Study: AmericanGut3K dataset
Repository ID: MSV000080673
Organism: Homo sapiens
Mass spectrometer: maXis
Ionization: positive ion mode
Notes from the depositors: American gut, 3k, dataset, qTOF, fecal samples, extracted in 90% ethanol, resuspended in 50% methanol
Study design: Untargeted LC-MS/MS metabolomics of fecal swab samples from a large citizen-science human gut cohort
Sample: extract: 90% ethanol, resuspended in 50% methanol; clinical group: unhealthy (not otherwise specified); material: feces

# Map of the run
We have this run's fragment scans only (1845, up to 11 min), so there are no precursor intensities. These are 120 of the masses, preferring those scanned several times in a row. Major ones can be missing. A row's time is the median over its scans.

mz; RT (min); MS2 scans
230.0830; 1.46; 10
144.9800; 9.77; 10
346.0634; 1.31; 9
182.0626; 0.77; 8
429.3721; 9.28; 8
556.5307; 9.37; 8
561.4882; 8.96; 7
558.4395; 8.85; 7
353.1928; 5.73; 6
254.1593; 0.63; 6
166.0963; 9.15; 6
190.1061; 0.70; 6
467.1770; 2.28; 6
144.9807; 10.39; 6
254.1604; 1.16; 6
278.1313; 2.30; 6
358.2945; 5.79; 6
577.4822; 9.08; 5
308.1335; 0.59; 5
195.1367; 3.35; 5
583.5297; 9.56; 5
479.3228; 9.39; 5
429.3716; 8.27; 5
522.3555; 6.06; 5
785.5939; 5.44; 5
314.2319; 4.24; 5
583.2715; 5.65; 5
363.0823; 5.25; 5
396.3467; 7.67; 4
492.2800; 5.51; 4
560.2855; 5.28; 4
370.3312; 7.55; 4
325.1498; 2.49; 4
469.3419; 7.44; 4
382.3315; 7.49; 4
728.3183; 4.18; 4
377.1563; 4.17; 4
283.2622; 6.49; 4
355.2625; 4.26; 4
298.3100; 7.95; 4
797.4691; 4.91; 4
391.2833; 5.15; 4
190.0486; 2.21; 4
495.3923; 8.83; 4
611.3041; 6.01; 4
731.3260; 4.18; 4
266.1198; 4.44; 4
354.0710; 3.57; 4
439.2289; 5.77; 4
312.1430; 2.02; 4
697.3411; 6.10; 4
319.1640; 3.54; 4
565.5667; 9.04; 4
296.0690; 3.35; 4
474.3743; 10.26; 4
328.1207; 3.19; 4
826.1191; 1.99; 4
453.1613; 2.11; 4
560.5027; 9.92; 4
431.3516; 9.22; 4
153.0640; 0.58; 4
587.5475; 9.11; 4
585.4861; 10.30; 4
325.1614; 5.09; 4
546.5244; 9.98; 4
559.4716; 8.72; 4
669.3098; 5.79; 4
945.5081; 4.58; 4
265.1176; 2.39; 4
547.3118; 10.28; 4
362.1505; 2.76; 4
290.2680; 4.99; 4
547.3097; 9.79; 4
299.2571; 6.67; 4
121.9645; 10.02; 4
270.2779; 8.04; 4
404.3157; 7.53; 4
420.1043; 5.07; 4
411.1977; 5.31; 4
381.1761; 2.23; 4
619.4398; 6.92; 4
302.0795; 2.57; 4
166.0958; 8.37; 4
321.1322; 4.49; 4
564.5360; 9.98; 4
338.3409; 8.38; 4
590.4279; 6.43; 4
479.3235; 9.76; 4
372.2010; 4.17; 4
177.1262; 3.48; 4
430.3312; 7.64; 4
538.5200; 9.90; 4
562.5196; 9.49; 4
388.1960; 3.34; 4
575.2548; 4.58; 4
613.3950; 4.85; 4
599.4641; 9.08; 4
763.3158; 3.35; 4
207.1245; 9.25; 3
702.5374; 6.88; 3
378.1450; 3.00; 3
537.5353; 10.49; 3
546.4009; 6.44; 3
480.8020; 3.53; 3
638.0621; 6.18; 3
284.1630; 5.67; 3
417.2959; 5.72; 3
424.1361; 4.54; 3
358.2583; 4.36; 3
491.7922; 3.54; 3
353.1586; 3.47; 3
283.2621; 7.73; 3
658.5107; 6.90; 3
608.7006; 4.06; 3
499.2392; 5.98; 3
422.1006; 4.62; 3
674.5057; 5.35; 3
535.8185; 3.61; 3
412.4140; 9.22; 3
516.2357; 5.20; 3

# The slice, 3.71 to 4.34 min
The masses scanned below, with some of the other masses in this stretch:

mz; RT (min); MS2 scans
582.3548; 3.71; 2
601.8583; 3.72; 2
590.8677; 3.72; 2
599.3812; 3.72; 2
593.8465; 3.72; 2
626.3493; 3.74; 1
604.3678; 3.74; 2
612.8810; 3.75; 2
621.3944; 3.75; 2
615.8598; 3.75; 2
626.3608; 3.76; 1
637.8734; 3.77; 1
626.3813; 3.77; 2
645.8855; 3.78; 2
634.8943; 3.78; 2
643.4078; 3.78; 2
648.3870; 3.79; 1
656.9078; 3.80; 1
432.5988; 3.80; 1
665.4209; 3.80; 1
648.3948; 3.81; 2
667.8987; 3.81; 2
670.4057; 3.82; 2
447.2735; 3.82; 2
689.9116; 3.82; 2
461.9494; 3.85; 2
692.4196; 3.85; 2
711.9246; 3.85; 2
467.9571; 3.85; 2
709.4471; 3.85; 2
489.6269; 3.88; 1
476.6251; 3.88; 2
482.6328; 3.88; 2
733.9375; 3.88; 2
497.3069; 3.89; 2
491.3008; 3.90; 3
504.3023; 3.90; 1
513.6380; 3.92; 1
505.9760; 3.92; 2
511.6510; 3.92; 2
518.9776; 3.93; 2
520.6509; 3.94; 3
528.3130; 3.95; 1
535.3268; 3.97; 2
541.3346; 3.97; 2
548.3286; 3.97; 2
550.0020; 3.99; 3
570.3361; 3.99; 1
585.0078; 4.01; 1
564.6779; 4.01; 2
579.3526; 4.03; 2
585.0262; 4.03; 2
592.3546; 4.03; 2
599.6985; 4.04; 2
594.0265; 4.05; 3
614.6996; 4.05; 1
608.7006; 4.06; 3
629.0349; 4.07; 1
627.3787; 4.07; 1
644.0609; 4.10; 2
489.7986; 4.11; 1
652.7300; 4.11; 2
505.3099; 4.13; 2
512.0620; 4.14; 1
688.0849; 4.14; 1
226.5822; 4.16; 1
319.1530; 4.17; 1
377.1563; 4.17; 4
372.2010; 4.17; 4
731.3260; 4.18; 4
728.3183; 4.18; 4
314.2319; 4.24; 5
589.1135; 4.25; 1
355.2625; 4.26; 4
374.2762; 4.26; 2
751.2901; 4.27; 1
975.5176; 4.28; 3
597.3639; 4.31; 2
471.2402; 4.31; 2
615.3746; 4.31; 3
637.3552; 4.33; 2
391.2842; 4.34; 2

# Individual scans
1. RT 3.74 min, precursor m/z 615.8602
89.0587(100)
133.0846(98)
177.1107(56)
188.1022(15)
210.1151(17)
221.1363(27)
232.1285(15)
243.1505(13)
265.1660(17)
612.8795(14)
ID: Fragments with one fitting formula: 89.0587 C4H9O2+.

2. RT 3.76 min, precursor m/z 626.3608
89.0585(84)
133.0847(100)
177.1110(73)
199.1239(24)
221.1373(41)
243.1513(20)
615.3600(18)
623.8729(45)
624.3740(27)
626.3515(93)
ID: Ion formula probably C34H49N4O7+. The selected precursor is its M+1 isotope peak. (p = 0.59)

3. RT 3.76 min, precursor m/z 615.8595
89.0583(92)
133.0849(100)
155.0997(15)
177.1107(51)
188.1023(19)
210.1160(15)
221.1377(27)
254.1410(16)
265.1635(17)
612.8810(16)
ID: Fragments with one fitting formula: 89.0583 C4H9O2+.

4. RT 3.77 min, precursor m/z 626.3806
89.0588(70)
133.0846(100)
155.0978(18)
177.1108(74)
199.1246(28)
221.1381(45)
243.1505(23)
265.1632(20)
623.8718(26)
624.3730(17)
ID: Fragments with one fitting formula: 89.0588 C4H9O2+. Formula candidates: C33H57NO8P+, score 0.30.

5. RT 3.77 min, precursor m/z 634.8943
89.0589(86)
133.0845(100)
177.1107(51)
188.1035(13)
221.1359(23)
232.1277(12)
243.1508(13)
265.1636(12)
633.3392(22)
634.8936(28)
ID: Fragments with one fitting formula: 89.0589 C4H9O2+.

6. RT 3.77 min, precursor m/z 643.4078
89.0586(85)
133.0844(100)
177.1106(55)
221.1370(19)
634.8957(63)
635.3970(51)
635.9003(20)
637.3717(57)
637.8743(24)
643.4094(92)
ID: Ion formula probably C38H57O8+. The selected precursor is its M+2 isotope peak. (p = 0.66)

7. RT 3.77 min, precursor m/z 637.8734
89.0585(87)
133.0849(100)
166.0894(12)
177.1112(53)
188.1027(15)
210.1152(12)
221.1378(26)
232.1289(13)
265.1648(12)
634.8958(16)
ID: Fragments with one fitting formula: 89.0585 C4H9O2+.

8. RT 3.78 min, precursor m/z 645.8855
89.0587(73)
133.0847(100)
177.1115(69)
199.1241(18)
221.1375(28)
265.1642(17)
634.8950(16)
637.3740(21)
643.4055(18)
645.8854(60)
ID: Fragments with one fitting formula: 89.0587 C4H9O2+.

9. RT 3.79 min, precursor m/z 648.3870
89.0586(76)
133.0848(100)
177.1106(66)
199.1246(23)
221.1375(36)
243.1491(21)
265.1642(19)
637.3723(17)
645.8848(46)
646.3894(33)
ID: Ion formula probably C32H58NO12+. This scan alone may not settle the call. (p = 0.71).
Peak assignments: 89.0586 = C4H9O2+ | 133.0848 = C6H13O3+ | 177.1106 = C8H17O4+ | 221.1375 = C10H21O5+ | 265.1642 = C12H25O6+

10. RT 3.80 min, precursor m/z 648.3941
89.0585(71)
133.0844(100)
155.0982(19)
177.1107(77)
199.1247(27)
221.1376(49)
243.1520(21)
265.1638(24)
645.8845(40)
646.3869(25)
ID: Ion formula probably C32H58NO12+. This scan alone may not settle the call. (p = 0.80).
Peak assignments: 89.0585 = C4H9O2+ | 133.0844 = C6H13O3+ | 177.1107 = C8H17O4+ | 221.1376 = C10H21O5+ | 265.1638 = C12H25O6+

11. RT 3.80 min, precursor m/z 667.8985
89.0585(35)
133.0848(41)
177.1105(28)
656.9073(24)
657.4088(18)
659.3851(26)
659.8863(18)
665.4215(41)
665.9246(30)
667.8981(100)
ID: Fragments with one fitting formula: 89.0585 C4H9O2+.

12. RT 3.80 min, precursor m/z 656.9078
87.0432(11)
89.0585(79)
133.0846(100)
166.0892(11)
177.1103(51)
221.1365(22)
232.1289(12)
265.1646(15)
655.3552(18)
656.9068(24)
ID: Fragments with one fitting formula: 89.0585 C4H9O2+, 87.0432 C4H7O2+.

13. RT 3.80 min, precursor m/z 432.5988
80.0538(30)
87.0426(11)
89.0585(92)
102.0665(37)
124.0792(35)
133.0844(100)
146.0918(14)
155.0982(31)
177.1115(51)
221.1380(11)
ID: Fragments with one fitting formula: 89.0585 C4H9O2+, 87.0426 C4H7O2+.

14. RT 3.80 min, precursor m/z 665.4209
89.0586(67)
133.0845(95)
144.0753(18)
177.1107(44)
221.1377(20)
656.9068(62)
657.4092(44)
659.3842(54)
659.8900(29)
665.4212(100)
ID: Ion formula probably C32H66KO11+. This scan alone may not settle the call. (p = 0.67).
Structure candidates for C32H66O11 [M+K]+, most likely first: CCCCCCCCCCCCOCCOCCOCCOCCOCCOCCOCCOCCOCCOCCO (24%) | something else (76%)
Peak assignments: 89.0586 = C4H9O2+ | 133.0845 = C6H13O3+ | 177.1107 = C8H17O4+ | 221.1377 = C10H21O5+ | 665.4212 = C32H66KO11+ (precursor)

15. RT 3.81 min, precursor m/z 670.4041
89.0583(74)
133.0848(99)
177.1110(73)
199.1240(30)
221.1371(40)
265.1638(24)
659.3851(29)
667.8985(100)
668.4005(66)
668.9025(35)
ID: Fragments with one fitting formula: 89.0583 C4H9O2+.

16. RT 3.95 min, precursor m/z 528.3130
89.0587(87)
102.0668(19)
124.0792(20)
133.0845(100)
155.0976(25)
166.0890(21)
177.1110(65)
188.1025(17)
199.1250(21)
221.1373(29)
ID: Fragments with one fitting formula: 89.0587 C4H9O2+.

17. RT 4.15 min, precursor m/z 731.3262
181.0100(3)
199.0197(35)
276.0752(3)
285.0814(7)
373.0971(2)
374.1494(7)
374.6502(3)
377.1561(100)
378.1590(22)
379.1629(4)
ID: Ion formula probably C36H52NaO14+. (p = 0.79).
Peak assignments: 199.0197 = C6H8NaO6+ | 285.0814 = C9H17O10+

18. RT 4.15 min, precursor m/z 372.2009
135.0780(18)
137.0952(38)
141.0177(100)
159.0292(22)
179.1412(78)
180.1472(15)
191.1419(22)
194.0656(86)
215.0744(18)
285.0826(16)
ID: Composition C18H30NO7+; not identified further. (p = 0.98).
Peak assignments: 135.0780 = C9H11O+ | 137.0952 = C9H13O+ | 141.0177 = C6H5O4+ | 179.1412 = C12H19O+ loss of C6H11NO6 | 191.1419 = C13H19O+ loss of C5H11NO6 | 194.0656 = C6H12NO6+ loss of C12H18O

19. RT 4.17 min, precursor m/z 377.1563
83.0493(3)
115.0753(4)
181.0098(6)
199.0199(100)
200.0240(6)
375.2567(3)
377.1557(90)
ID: Ion C18H26NaO7+, likely [M+Na]+ of C18H26O7; structure open. (p = 0.97).
Structure candidates for C18H26O7 [M+Na]+, most likely first: Propofol .beta.-Glucuronide, CC(C)c1cccc(C(C)C)c1OC1OC(C(=O)O)C(O)C(O)C1O (22%) | something else (78%)
Peak assignments: 199.0199 = C6H8NaO6+ loss of C12H18O | 377.1557 = C18H26NaO7+ (precursor)

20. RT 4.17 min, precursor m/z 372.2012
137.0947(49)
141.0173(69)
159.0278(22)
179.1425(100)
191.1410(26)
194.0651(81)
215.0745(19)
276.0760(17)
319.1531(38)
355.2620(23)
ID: Elutes with scan 19, and together they fit one molecule, C18H26O7, as [M+Na]+ there and [M+NH4]+ here. The ion is then C18H30NO7+.
Peak assignments: 137.0947 = C9H13O+ | 141.0173 = C6H5O4+ | 159.0278 = C6H7O5+ | 179.1425 = C12H19O+ loss of C6H11NO6 | 191.1410 = C13H19O+ loss of C5H11NO6 | 194.0651 = C6H12NO6+ loss of C12H18O | 319.1531 = C18H23O5+ loss of 2 H2O + NH3

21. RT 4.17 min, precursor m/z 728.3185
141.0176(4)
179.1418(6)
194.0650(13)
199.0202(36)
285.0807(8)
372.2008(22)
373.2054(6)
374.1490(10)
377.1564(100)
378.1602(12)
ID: Formula candidates: C45H46NO8+, score 0.15.

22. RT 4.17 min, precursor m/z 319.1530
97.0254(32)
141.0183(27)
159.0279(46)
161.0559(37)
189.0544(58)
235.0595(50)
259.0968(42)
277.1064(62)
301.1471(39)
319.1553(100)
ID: Mass differences fit C3H6 to 277.1064.

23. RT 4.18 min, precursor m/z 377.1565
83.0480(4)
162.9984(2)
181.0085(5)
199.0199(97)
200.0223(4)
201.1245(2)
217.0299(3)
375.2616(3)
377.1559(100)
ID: Ion C18H26NaO7+, likely [M+Na]+ of C18H26O7; structure open. (p = 0.97).
Structure candidates for C18H26O7 [M+Na]+, most likely first: Propofol .beta.-Glucuronide, CC(C)c1cccc(C(C)C)c1OC1OC(C(=O)O)C(O)C(O)C1O (22%) | something else (78%)
Peak assignments: 83.0480 = C5H7O+ | 181.0085 = C6H6NaO5+ loss of C12H20O2 | 199.0199 = C6H8NaO6+ loss of C12H18O | 377.1559 = C18H26NaO7+ (precursor)

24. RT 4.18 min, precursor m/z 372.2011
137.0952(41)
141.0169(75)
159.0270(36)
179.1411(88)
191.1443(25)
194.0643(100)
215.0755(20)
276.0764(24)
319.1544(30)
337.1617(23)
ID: Comes out with scan 19, and the two masses fit one molecule, C18H26O7, as [M+Na]+ there and [M+NH4]+ here. The ion is then C18H30NO7+.
Peak assignments: 137.0952 = C9H13O+ | 141.0169 = C6H5O4+ | 159.0270 = C6H7O5+ | 179.1411 = C12H19O+ loss of C6H11NO6 | 194.0643 = C6H12NO6+ loss of C12H18O | 319.1544 = C18H23O5+ loss of 2 H2O + NH3 | 337.1617 = C18H25O6+ loss of H2O + NH3

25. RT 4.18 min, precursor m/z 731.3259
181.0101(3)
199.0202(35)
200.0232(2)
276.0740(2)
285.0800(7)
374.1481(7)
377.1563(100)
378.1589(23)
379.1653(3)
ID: Elutes with scan 19, and the two masses fit one molecule, C18H26O7, as [M+Na]+ there and [2M+Na]+ here. So this ion is probably C36H52NaO14+.
Peak assignments: 285.0800 = C9H17O10+

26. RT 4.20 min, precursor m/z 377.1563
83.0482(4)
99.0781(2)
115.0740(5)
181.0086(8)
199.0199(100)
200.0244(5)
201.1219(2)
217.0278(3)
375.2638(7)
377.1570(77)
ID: Ion C18H26NaO7+, likely [M+Na]+ of C18H26O7; structure open. (p = 0.95).
Structure candidates for C18H26O7 [M+Na]+, most likely first: Propofol .beta.-Glucuronide, CC(C)c1cccc(C(C)C)c1OC1OC(C(=O)O)C(O)C(O)C1O (21%) | something else (79%)
Peak assignments: 115.0740 = C6H11O2+ | 181.0086 = C6H6NaO5+ loss of C12H20O2 | 199.0199 = C6H8NaO6+ loss of C12H18O | 377.1570 = C18H26NaO7+ (precursor)

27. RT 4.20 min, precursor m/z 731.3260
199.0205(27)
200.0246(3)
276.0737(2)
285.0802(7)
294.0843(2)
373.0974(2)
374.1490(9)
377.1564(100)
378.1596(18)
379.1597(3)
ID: Appears at about the same time as scan 19, and the two masses fit one molecule, C18H26O7, as [M+Na]+ there and [2M+Na]+ here. That would make the ion C36H52NaO14+.
Peak assignments: 285.0802 = C9H17O10+

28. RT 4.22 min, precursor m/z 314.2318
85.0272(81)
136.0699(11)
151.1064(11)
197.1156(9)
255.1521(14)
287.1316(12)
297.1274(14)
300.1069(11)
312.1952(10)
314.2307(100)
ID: Ion formula probably C17H32NO4+.

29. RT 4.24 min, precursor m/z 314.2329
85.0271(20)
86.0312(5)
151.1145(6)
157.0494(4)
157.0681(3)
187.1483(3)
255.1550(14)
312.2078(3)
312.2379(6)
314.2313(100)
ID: [M+H]+ of CAR 10:1, C17H31NO4 (rule-based lipid annotation).
Peak assignments: 85.0271 = C4H5O2+ | 157.0494 = C7H9O4+ loss of C10H23N | 187.1483 = C14H19+ | 255.1550 = C14H23O4+ loss of C3H9N | 314.2313 = C17H32NO4+ (precursor)

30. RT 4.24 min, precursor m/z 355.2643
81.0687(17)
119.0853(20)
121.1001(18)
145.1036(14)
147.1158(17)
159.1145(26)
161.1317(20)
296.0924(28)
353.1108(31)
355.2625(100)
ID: Composition C24H35O2+; not identified further. This scan alone may not settle the call.

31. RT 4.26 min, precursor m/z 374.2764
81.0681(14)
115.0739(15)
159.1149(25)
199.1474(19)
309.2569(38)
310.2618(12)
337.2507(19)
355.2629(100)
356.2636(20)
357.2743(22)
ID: Unassigned.

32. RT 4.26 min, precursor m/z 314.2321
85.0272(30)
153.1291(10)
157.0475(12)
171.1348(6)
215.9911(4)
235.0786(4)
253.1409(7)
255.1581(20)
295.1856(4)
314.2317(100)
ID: [M+H]+ of CAR 10:1, C17H31NO4 (rule-based lipid annotation).
Peak assignments: 85.0272 = C4H5O2+ | 157.0475 = C7H9O4+ loss of C10H23N | 171.1348 = C10H19O2+ loss of C7H13NO2 | 255.1581 = C14H23O4+ loss of C3H9N | 314.2317 = C17H32NO4+ (precursor)

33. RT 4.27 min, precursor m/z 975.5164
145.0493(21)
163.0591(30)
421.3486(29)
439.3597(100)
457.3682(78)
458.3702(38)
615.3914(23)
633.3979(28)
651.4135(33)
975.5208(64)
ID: Mass differences fit C12H20O10 to 651.4135.

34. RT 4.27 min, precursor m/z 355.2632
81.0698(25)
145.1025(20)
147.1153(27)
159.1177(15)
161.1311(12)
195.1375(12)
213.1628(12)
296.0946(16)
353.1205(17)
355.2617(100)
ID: Ion formula probably C24H35O2+.

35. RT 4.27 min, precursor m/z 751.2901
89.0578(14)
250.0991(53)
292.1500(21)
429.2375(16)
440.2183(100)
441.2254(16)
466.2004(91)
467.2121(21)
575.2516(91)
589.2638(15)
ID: Ion C39H44FN2O12+, likely [M+H]+ of C39H43FN2O12; structure open. This scan alone may not settle the call. (p = 0.78).
Peak assignments: 89.0578 = C4H9O2+ | 250.0991 = C17H13FN+ | 575.2516 = C33H36FN2O6+ loss of C6H8O6

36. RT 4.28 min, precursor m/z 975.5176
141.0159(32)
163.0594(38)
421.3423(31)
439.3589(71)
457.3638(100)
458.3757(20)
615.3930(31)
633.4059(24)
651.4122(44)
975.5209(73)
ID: Mass differences fit C12H20O10 to 651.4122.

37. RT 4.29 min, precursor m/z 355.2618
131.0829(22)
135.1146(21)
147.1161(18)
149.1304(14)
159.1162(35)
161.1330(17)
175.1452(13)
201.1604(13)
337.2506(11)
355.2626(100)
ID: The ion is best explained as C24H35O2+.
Peak assignments: 131.0829 = C10H11+ | 135.1146 = C10H15+ | 147.1161 = C11H15+ | 149.1304 = C11H17+ | 159.1162 = C12H15+ loss of C12H20O2 | 175.1452 = C13H19+ loss of C11H16O2 | 201.1604 = C15H21+ loss of C9H14O2 | 337.2506 = C24H33O+ loss of H2O | 355.2626 = C24H35O2+ (precursor)

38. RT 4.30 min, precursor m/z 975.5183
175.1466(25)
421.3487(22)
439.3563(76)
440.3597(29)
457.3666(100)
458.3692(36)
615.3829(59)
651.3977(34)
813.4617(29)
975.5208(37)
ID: Ion formula probably C48H79O20+. (p = 0.57).
Peak assignments: 175.1466 = C13H19+ | 421.3487 = C23H49O6+ | 439.3563 = C30H47O2+ | 457.3666 = C30H49O3+ | 615.3829 = C36H55O8+

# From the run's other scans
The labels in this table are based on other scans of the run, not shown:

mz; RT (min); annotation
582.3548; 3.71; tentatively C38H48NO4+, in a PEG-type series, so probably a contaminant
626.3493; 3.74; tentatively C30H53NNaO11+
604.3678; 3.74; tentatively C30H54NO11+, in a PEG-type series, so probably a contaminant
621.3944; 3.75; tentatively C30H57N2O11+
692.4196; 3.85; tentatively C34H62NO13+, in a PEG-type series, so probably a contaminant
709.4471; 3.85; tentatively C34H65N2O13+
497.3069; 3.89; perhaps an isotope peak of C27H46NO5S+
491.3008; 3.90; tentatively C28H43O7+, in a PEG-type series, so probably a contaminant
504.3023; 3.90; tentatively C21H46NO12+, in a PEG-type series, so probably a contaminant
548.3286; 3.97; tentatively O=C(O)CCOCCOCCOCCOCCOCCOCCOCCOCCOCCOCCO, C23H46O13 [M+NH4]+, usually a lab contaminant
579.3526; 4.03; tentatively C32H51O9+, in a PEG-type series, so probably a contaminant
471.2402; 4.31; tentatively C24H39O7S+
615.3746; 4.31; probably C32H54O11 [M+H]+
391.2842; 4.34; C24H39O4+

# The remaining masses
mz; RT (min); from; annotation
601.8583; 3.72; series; likely a PEG-type polymer or detergent, one of a series with steps of C2H4O
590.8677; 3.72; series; likely a PEG-type polymer or detergent, one of a series with steps of C2H4O
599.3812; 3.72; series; likely a PEG-type polymer or detergent, one of a series with steps of C2H4O
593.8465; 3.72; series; likely a PEG-type polymer or detergent, one of a series with steps of C2H4O
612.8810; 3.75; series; likely a PEG-type polymer or detergent, one of a series with steps of C2H4O
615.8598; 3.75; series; likely a PEG-type polymer or detergent, one of a series with steps of C2H4O
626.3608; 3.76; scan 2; perhaps an isotope peak of C34H49N4O7+
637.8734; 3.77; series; likely a PEG-type polymer or detergent, one of a series with steps of C2H4O
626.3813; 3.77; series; likely a PEG-type polymer or detergent, one of a series with steps of C2H4O
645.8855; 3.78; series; likely a PEG-type polymer or detergent, one of a series with steps of C2H4O
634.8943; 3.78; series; likely a PEG-type polymer or detergent, one of a series with steps of C2H4O
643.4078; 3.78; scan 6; perhaps an isotope peak of C38H57O8+, in a PEG-type series, so probably a contaminant
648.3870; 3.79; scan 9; tentatively C32H58NO12+
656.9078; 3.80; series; likely a PEG-type polymer or detergent, one of a series with steps of C2H4O
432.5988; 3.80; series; likely a PEG-type polymer or detergent, one of a series with steps of C2H4O
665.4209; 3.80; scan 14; tentatively C32H66KO11+, in a PEG-type series, so probably a contaminant
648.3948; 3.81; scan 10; tentatively C32H58NO12+, in a PEG-type series, so probably a contaminant
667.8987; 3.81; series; likely a PEG-type polymer or detergent, one of a series with steps of C2H4O
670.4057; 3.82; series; likely a PEG-type polymer or detergent, one of a series with steps of C2H4O
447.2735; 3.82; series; likely a PEG-type polymer or detergent, one of a series with steps of C2H4O
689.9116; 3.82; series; likely a PEG-type polymer or detergent, one of a series with steps of C2H4O
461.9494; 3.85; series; likely a PEG-type polymer or detergent, one of a series with steps of C2H4O
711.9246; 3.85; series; likely a PEG-type polymer or detergent, one of a series with steps of C2H4O
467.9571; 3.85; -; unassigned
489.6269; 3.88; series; likely a PEG-type polymer or detergent, one of a series with steps of C2H4O
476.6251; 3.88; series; likely a PEG-type polymer or detergent, one of a series with steps of C2H4O
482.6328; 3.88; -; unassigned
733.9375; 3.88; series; likely a PEG-type polymer or detergent, one of a series with steps of C2H4O
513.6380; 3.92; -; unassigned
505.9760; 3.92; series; likely a PEG-type polymer or detergent, one of a series with steps of C2H4O
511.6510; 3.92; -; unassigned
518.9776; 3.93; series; likely a PEG-type polymer or detergent, one of a series with steps of C2H4O
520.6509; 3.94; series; likely a PEG-type polymer or detergent, one of a series with steps of C2H4O
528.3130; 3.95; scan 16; unassigned
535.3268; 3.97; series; likely a PEG-type polymer or detergent, one of a series with steps of C2H4O
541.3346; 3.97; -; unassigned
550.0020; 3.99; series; likely a PEG-type polymer or detergent, one of a series with steps of C2H4O
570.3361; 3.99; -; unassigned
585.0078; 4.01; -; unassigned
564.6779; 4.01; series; likely a PEG-type polymer or detergent, one of a series with steps of C2H4O
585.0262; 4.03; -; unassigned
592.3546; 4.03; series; likely a PEG-type polymer or detergent, one of a series with steps of C2H4O
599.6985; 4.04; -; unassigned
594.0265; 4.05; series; likely a PEG-type polymer or detergent, one of a series with steps of C2H4O
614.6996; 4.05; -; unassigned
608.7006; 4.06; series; likely a PEG-type polymer or detergent, one of a series with steps of C2H4O
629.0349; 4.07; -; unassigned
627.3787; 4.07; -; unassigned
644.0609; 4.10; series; likely a PEG-type polymer or detergent, one of a series with steps of C2H4O
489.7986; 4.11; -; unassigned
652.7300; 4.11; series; likely a PEG-type polymer or detergent, one of a series with steps of C2H4O
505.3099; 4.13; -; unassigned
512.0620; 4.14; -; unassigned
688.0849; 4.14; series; likely a PEG-type polymer or detergent, one of a series with steps of C2H4O
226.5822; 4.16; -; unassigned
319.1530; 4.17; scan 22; unassigned
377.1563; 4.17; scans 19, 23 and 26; probably C18H26O7 [M+Na]+
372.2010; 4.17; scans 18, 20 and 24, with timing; probably [M+NH4]+ of the molecule that gives 377.1563 (C18H26O7)
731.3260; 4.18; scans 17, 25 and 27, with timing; probably [2M+Na]+ of the molecule that gives 377.1563 (C18H26O7)
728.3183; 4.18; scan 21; unassigned
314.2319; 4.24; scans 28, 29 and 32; CAR 10:1, C17H31NO4 [M+H]+
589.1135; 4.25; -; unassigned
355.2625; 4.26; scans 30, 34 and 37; probably C24H35O2+
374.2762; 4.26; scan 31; unassigned
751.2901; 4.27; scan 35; probably C39H43FN2O12 [M+H]+
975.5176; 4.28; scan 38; tentatively C48H79O20+
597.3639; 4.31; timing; probably [M+H-H2O]+ of the molecule that gives 615.3746 (C32H54O11)
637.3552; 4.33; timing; probably [M+Na]+ of the molecule that gives 615.3746 (C32H54O11)

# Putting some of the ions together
- At 4.17 min, 3 masses probably come from one molecule, C18H26O7: 377.1563 [M+Na]+, 372.2010 [M+NH4]+ and 731.3260 [2M+Na]+.
- At 4.31 min, 3 masses probably come from one molecule, C32H54O11: 615.3746 [M+H]+, 637.3552 [M+Na]+ and 597.3639 [M+H-H2O]+.